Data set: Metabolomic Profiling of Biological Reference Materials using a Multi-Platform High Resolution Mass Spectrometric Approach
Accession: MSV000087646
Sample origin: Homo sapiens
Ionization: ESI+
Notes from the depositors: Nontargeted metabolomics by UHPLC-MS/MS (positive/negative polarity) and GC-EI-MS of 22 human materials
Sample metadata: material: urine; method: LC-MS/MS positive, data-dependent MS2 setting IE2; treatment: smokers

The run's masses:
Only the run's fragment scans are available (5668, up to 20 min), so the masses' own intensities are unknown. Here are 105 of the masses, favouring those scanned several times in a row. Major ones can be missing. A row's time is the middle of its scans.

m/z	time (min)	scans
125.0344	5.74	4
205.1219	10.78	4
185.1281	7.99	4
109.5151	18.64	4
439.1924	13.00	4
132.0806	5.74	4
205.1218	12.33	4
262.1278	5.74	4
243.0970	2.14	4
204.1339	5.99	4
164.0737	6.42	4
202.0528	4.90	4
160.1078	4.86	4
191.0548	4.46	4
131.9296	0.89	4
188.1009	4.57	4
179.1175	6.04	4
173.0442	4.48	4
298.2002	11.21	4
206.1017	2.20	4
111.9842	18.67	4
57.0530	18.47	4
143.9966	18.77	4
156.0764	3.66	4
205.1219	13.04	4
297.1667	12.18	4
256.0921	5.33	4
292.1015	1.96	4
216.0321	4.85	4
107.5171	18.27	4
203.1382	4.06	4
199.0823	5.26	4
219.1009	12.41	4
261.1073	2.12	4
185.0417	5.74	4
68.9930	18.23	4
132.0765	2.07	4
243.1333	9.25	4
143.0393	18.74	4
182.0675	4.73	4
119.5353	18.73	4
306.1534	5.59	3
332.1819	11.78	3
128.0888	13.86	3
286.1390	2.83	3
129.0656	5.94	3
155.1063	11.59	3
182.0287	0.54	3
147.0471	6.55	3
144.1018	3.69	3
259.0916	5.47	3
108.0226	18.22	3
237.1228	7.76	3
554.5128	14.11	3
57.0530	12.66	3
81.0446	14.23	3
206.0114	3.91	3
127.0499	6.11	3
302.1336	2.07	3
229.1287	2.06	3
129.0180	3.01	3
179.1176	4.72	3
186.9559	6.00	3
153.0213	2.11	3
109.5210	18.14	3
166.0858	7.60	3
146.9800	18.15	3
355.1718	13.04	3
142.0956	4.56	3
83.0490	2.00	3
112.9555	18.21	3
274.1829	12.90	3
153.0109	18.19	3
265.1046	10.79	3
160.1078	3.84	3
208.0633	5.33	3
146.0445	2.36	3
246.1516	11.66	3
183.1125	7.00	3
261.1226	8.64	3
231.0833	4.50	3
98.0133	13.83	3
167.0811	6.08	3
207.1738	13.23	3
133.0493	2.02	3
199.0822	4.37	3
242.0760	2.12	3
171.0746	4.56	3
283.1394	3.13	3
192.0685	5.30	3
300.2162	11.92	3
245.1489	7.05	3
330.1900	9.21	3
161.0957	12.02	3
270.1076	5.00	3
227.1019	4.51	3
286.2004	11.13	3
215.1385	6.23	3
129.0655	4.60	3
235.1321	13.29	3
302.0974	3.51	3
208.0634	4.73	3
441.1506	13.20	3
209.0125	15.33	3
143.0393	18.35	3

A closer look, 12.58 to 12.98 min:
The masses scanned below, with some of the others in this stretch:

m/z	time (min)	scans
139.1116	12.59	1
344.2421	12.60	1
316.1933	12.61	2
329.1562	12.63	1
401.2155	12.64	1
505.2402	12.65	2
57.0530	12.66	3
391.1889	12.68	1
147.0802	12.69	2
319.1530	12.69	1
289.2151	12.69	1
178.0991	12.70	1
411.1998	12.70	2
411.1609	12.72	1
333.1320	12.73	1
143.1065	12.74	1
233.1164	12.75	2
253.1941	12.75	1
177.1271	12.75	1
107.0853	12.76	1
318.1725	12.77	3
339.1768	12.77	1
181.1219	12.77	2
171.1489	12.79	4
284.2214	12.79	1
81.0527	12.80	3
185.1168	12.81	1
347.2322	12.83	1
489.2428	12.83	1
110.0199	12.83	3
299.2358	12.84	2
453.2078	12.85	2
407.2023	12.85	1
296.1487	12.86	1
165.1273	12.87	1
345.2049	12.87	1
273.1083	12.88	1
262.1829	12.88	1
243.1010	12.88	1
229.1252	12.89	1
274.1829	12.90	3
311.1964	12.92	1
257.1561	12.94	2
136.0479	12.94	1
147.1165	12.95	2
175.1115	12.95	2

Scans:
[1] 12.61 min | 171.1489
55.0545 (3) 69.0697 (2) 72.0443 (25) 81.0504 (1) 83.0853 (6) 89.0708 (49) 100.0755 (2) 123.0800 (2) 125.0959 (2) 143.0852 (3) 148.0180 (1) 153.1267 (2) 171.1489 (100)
Ion C9H19N2O+, likely [M+H]+ of C9H18N2O; structure open. Estimated probability 0.92.
Peaks: 171.1489: C9H19N2O+ (precursor); 125.0959: C8H13O+; 89.0708: C3H9N2O+; 83.0853: C6H11+; 72.0443: C3H6NO+; 69.0697: C5H9+; 55.0545: C4H7+
Structure candidates for C9H18N2O [M+H]+, most likely first: 3-Cyclohexyl-1,1-dimethylurea, CN(C)C(=O)NC1CCCCC1 (0.37); none of these (0.63)

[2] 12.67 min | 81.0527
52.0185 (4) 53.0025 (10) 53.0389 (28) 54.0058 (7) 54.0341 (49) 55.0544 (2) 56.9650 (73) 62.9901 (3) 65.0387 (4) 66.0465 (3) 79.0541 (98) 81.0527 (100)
Not annotated.

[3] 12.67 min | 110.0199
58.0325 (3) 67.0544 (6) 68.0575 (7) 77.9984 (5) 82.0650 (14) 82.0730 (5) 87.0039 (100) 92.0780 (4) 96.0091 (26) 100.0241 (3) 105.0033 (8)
Likely inorganic or metal-containing ion. This scan alone may not settle the call. Estimated probability 0.90.

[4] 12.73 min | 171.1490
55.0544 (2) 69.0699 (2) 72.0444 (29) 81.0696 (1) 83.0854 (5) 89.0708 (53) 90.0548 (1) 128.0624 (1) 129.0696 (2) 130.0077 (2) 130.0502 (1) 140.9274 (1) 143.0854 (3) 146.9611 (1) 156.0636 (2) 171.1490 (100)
Ion C9H19N2O+, likely [M+H]+ of C9H18N2O; structure open. Estimated probability 0.91.
Peaks: 171.1490: C9H19N2O+ (precursor); 89.0708: C3H9N2O+; 83.0854: C6H11+; 72.0444: C3H6NO+; 69.0699: C5H9+
Structure candidates for C9H18N2O [M+H]+, most likely first: 3-Cyclohexyl-1,1-dimethylurea, CN(C)C(=O)NC1CCCCC1 (0.37); none of these (0.63)

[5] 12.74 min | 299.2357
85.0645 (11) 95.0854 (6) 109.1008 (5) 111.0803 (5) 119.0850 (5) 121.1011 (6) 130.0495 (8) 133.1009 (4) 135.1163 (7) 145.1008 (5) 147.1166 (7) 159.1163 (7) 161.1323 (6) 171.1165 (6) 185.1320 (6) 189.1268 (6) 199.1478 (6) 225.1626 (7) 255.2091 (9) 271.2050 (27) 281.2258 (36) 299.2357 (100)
Composition C21H31O+; not identified further. Estimated probability 1.00. Likely class: Steroids and steroid derivatives.
Peaks: 299.2357: C21H31O+ (precursor); 281.2258: C21H29+; 271.2050: C19H27O+; 225.1626: C17H21+; 199.1478: C15H19+; 189.1268: C13H17O+; 185.1320: C14H17+; 171.1165: C13H15+; 161.1323: C12H17+; 159.1163: C12H15+; 147.1166: C11H15+; 145.1008: C11H13+; 135.1163: C10H15+; 133.1009: C10H13+; 121.1011: C9H13+; 119.0850: C9H11+; 111.0803: C7H11O+; 109.1008: C8H13+; 95.0854: C7H11+; 85.0645: C5H9O+

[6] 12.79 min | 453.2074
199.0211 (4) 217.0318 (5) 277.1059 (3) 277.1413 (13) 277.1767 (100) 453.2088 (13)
Ion C21H34NaO9+, likely [M+Na]+ of C21H34O9; structure open. Estimated probability 0.86.
Peaks: 453.2088: C21H34NaO9+ (precursor); 277.1767: C15H26NaO3+; 277.1413: C14H22NaO4+; 217.0318: C6H10NaO7+

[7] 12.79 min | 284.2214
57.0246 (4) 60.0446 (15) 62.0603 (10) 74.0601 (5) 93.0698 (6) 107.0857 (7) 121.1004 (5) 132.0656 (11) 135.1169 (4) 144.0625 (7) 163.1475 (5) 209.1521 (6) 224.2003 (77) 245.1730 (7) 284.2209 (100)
Composition C16H30NO3+; not identified further. Estimated probability 0.96.
Peaks: 284.2209: C16H30NO3+ (precursor); 224.2003: C14H26NO+; 163.1475: C12H19+; 135.1169: C10H15+; 132.0656: C5H10NO3+; 121.1004: C9H13+; 107.0857: C8H11+; 93.0698: C7H9+; 74.0601: C3H8NO+; 62.0603: C2H8NO+; 60.0446: C2H6NO+

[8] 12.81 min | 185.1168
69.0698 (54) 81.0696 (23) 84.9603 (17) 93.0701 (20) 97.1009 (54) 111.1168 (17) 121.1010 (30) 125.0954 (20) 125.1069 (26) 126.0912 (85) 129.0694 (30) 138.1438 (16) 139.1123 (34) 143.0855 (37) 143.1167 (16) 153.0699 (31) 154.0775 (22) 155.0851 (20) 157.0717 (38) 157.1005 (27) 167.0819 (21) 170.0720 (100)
Ion C10H17O3+, likely [M+H]+ of C10H16O3; structure open.

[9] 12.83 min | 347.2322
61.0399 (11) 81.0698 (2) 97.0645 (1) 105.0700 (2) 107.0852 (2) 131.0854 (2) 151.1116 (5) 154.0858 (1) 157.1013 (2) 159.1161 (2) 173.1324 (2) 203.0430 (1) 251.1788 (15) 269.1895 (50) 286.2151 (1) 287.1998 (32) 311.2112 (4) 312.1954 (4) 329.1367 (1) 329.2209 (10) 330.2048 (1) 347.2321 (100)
Ion C20H31N2O3+, likely [M+H]+ of C20H30N2O3; structure open. Estimated probability 0.91. Likely class: Steroids and steroid derivatives.
Peaks: 347.2321: C20H31N2O3+ (precursor); 329.2209: C20H29N2O2+; 312.1954: C20H26NO2+; 311.2112: C20H27N2O+; 287.1998: C19H27O2+; 269.1895: C19H25O+; 251.1788: C19H23+; 173.1324: C13H17+; 157.1013: C12H13+; 151.1116: C10H15O+; 131.0854: C10H11+; 105.0700: C8H9+; 81.0698: C6H9+
Structure candidates for C20H30N2O3 [M+H]+, most likely first: CC12CC(O)C3C(CCC4=CC(NC(N)=O)CCC43C)C1CCC2=O (0.15); none of these (0.85)

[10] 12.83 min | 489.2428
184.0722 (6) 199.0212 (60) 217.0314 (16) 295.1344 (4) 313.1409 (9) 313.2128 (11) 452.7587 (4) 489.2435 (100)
Androsterone glucuronide, CC12CCC3C(CCC4CC(OC5OC(C(=O)O)C(O)C(O)C5O)CCC43C)C1CCC2=O or a close isomer (C25H38O8, [M+Na]+). Estimated probability 0.93.
Peaks: 489.2435: C25H38NaO8+ (precursor); 313.2128: C19H30NaO2+; 313.1409: C17H22NaO4+; 217.0314: C6H10NaO7+; 199.0212: C6H8NaO6+
Structure candidates for C25H38O8 [M+Na]+, most likely first: Androsterone glucuronide, CC12CCC3C(CCC4CC(OC5OC(C(=O)O)C(O)C(O)C5O)CCC43C)C1CCC2=O (0.42); 5alpha-dihydrotestosterone 17-O-(beta-glucuronate), CC12CCC(=O)CC1CCC1C2CCC2(C)C(OC3OC(C(=O)O)C(O)C(O)C3O)CCC12 (0.05); none of these (0.53)

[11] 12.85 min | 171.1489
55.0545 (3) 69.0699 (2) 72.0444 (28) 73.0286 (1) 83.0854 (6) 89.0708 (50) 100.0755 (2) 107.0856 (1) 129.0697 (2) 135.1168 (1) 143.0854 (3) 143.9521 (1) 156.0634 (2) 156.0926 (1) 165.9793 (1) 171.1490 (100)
Ion C9H19N2O+, likely [M+H]+ of C9H18N2O; structure open. Estimated probability 0.91.
Peaks: 171.1490: C9H19N2O+ (precursor); 89.0708: C3H9N2O+; 83.0854: C6H11+; 72.0444: C3H6NO+; 55.0545: C4H7+
Structure candidates for C9H18N2O [M+H]+, most likely first: 3-Cyclohexyl-1,1-dimethylurea, CN(C)C(=O)NC1CCCCC1 (0.37); none of these (0.63)

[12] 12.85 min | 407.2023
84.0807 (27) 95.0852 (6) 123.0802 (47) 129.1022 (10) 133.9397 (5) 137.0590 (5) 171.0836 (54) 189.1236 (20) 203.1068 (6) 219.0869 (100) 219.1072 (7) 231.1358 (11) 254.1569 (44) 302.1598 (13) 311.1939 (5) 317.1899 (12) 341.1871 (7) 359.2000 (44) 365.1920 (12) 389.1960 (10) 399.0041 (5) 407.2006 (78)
Ion C18H35N2O4S2+, likely [M+H]+ of C18H34N2O4S2; structure open. Estimated probability 0.90.
Peaks: 407.2006: C18H35N2O4S2+ (precursor); 365.1920: C16H33N2O3S2+; 359.2000: C17H31N2O4S+; 317.1899: C15H29N2O3S+; 302.1598: C15H28NOS2+; 254.1569: C14H24NOS+; 219.0869: C10H19OS2+; 203.1068: C13H15O2+; 189.1236: C8H17N2O3+; 171.0836: C9H15OS+; 137.0590: C8H9O2+; 129.1022: C6H13N2O+; 123.0802: C8H11O+; 95.0852: C7H11+; 84.0807: C5H10N+
Structure candidates for C18H34N2O4S2 [M+H]+, most likely first: CSCCC(CCCCC(=O)NCCCCC(NC(C)=O)C(=O)O)SC (in silico) (0.12); none of these (0.88)

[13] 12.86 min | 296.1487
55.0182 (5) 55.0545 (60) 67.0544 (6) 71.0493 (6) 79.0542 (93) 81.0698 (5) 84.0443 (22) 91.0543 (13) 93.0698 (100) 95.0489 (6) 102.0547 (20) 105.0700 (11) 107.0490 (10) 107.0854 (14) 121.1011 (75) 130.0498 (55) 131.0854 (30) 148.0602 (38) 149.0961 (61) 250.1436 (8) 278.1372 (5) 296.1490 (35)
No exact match. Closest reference: FA 10:3 amide of glutamine ([M+H]+ 295.1652), shifted by +0.9840 (+O -HN). 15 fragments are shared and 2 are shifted. Ion C15H22NO5+, neutral C15H21NO5. The formula is firmer than the structure.
Peaks: 296.1490: C15H22NO5+ (precursor); 278.1372: C15H20NO4+; 149.0961: C10H13O+; 148.0602: C5H10NO4+; 131.0854: C10H11+; 130.0498: C5H8NO3+; 121.1011: C9H13+; 107.0854: C8H11+; 107.0490: C7H7O+; 105.0700: C8H9+; 102.0547: C4H8NO2+; 95.0489: C6H7O+; 93.0698: C7H9+; 91.0543: C7H7+; 84.0443: C4H6NO+; 81.0698: C6H9+; 79.0542: C6H7+; 67.0544: C5H7+; 55.0545: C4H7+; 55.0182: C3H3O+

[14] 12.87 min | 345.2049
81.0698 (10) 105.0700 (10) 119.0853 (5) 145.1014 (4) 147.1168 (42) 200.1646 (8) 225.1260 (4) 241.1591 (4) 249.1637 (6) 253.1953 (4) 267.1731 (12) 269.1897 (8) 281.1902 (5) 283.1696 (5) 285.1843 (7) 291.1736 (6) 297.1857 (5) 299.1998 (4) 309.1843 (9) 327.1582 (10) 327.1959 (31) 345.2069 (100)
Composition C21H29O4+; not identified further. Estimated probability 1.00.
Peaks: 345.2069: C21H29O4+ (precursor); 327.1959: C21H27O3+; 309.1843: C21H25O2+; 299.1998: C20H27O2+; 291.1736: C21H23O+; 285.1843: C19H25O2+; 283.1696: C19H23O2+; 281.1902: C20H25O+; 269.1897: C19H25O+; 267.1731: C19H23O+; 253.1953: C19H25+; 249.1637: C19H21+; 241.1591: C17H21O+; 147.1168: C11H15+; 145.1014: C11H13+; 119.0853: C9H11+; 105.0700: C8H9+; 81.0698: C6H9+

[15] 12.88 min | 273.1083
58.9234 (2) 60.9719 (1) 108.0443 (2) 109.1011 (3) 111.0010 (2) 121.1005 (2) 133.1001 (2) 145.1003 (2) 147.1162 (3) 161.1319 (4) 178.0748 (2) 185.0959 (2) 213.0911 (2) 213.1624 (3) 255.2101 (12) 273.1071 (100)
Fragments with one fitting formula: 161.1319 C12H17+, 147.1162 C11H15+, 121.1005 C9H13+, 109.1011 C8H13+, 108.0443 C6H6NO+.

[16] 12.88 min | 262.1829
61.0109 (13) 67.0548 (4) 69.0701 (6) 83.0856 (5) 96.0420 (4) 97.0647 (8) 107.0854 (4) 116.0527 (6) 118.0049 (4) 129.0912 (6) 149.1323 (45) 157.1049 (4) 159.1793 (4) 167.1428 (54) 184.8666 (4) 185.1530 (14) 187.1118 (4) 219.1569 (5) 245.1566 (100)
Ion formula probably C13H28NO2S+. Estimated probability 0.66.
Peaks: 245.1566: C13H25O2S+; 185.1530: C11H21O2+; 167.1428: C11H19O+; 157.1049: C9H17S+; 149.1323: C11H17+; 129.0912: C7H13O2+; 116.0527: C5H10NS+; 107.0854: C8H11+; 97.0647: C6H9O+; 83.0856: C6H11+; 69.0701: C5H9+; 61.0109: C2H5S+

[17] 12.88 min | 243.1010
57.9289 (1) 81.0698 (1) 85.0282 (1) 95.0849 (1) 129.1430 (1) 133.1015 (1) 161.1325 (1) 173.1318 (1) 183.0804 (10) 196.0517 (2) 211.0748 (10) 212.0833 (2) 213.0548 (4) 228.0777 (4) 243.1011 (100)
Composition C15H15O3+; not identified further. Estimated probability 1.00.
Peaks: 243.1011: C15H15O3+ (precursor); 228.0777: C14H12O3+•; 213.0548: C13H9O3+; 212.0833: C14H12O2+•; 211.0748: C14H11O2+; 196.0517: C13H8O2+•; 183.0804: C13H11O+; 95.0849: C7H11+; 85.0282: C4H5O2+; 81.0698: C6H9+

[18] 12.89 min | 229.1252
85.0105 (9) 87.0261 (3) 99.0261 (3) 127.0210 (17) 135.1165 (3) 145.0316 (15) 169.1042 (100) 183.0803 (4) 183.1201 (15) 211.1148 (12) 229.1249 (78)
Composition C12H21O2S+; not identified further. Estimated probability 1.00.
Peaks: 229.1249: C12H21O2S+ (precursor); 211.1148: C12H19OS+; 183.1201: C11H19S+; 169.1042: C10H17S+; 145.0316: C6H9O2S+; 127.0210: C6H7OS+; 85.0105: C4H5S+

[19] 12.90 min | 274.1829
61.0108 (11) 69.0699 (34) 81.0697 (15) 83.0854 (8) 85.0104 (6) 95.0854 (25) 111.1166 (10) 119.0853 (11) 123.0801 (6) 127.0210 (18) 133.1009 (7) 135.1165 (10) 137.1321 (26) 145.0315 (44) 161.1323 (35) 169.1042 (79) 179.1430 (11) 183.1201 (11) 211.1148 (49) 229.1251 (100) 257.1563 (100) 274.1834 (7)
Composition C14H28NO2S+; not identified further. Estimated probability 0.93.
Peaks: 274.1834: C14H28NO2S+ (precursor); 257.1563: C14H25O2S+; 229.1251: C12H21O2S+; 211.1148: C12H19OS+; 183.1201: C11H19S+; 179.1430: C12H19O+; 169.1042: C10H17S+; 161.1323: C12H17+; 145.0315: C6H9O2S+; 137.1321: C10H17+; 135.1165: C10H15+; 133.1009: C10H13+; 127.0210: C6H7OS+; 123.0801: C8H11O+; 119.0853: C9H11+; 111.1166: C8H15+; 95.0854: C7H11+; 85.0104: C4H5S+; 83.0854: C6H11+; 81.0697: C6H9+; 69.0699: C5H9+; 61.0108: C2H5S+

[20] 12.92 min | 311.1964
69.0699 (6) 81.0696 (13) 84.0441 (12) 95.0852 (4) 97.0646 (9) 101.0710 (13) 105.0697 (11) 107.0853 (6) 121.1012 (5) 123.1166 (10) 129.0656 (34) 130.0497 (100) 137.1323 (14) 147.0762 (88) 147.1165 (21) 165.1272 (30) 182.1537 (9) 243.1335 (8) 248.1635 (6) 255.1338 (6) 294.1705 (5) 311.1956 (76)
Ion C16H27N2O4+, likely [M+H]+ of C16H26N2O4; structure open. Estimated probability 0.95.
Peaks: 311.1956: C16H27N2O4+ (precursor); 294.1705: C16H24NO4+; 255.1338: C12H19N2O4+; 248.1635: C15H22NO2+; 243.1335: C11H19N2O4+; 182.1537: C11H20NO+; 165.1272: C11H17O+; 147.1165: C11H15+; 147.0762: C5H11N2O3+; 137.1323: C10H17+; 130.0497: C5H8NO3+; 129.0656: C5H9N2O2+; 123.1166: C9H15+; 121.1012: C9H13+; 107.0853: C8H11+; 105.0697: C8H9+; 101.0710: C4H9N2O+; 97.0646: C6H9O+; 95.0852: C7H11+; 84.0441: C4H6NO+; 81.0696: C6H9+; 69.0699: C5H9+

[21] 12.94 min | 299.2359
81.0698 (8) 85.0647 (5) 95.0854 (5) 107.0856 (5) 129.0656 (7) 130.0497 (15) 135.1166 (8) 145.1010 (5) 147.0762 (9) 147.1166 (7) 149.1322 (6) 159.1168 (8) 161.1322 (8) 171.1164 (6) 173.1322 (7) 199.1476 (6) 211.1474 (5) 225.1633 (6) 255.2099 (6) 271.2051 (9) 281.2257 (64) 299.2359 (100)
Composition C21H31O+; not identified further. Estimated probability 1.00.
Peaks: 299.2359: C21H31O+ (precursor); 281.2257: C21H29+; 271.2051: C19H27O+; 255.2099: C19H27+; 225.1633: C17H21+; 211.1474: C16H19+; 199.1476: C15H19+; 173.1322: C13H17+; 171.1164: C13H15+; 161.1322: C12H17+; 159.1168: C12H15+; 149.1322: C11H17+; 147.1166: C11H15+; 145.1010: C11H13+; 135.1166: C10H15+; 107.0856: C8H11+; 95.0854: C7H11+; 85.0647: C5H9O+; 81.0698: C6H9+

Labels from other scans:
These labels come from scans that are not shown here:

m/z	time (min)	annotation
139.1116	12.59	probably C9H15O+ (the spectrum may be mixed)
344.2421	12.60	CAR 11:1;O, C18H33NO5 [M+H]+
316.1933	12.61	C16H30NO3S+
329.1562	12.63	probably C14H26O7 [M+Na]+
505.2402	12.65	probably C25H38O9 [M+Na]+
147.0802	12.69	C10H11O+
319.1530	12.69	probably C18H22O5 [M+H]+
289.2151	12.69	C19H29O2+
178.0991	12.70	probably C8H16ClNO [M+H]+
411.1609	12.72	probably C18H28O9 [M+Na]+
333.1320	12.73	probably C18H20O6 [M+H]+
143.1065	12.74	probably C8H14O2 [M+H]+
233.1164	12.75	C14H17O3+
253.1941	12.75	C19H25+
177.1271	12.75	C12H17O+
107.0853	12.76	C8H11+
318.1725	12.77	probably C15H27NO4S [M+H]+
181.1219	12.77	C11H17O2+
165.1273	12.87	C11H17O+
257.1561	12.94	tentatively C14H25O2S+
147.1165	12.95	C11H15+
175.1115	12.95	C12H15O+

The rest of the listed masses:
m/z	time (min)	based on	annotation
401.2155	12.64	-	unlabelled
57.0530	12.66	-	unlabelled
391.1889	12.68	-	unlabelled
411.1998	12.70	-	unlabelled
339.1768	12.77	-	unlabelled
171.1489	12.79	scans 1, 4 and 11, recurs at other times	probably C9H18N2O [M+H]+ (perhaps background, or a peak's tail)
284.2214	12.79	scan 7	C16H30NO3+
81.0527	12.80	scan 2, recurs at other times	unlabelled (perhaps background, or a peak's tail)
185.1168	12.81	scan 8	probably C10H16O3 [M+H]+
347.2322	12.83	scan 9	probably C20H30N2O3 [M+H]+
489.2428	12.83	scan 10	Androsterone glucuronide or an isomer, C25H38O8 [M+Na]+
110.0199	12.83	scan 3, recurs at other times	probably an inorganic or metal-containing ion (perhaps background, or a peak's tail)
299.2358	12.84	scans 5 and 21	C21H31O+
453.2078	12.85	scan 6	probably C21H34O9 [M+Na]+
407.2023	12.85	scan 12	probably C18H34N2O4S2 [M+H]+
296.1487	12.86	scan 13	probably C15H21NO5 [M+H]+
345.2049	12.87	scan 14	C21H29O4+
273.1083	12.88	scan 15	unlabelled
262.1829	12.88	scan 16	tentatively C13H28NO2S+
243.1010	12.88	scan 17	C15H15O3+
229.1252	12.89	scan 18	C12H21O2S+
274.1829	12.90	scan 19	C14H28NO2S+
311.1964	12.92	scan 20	probably C16H26N2O4 [M+H]+
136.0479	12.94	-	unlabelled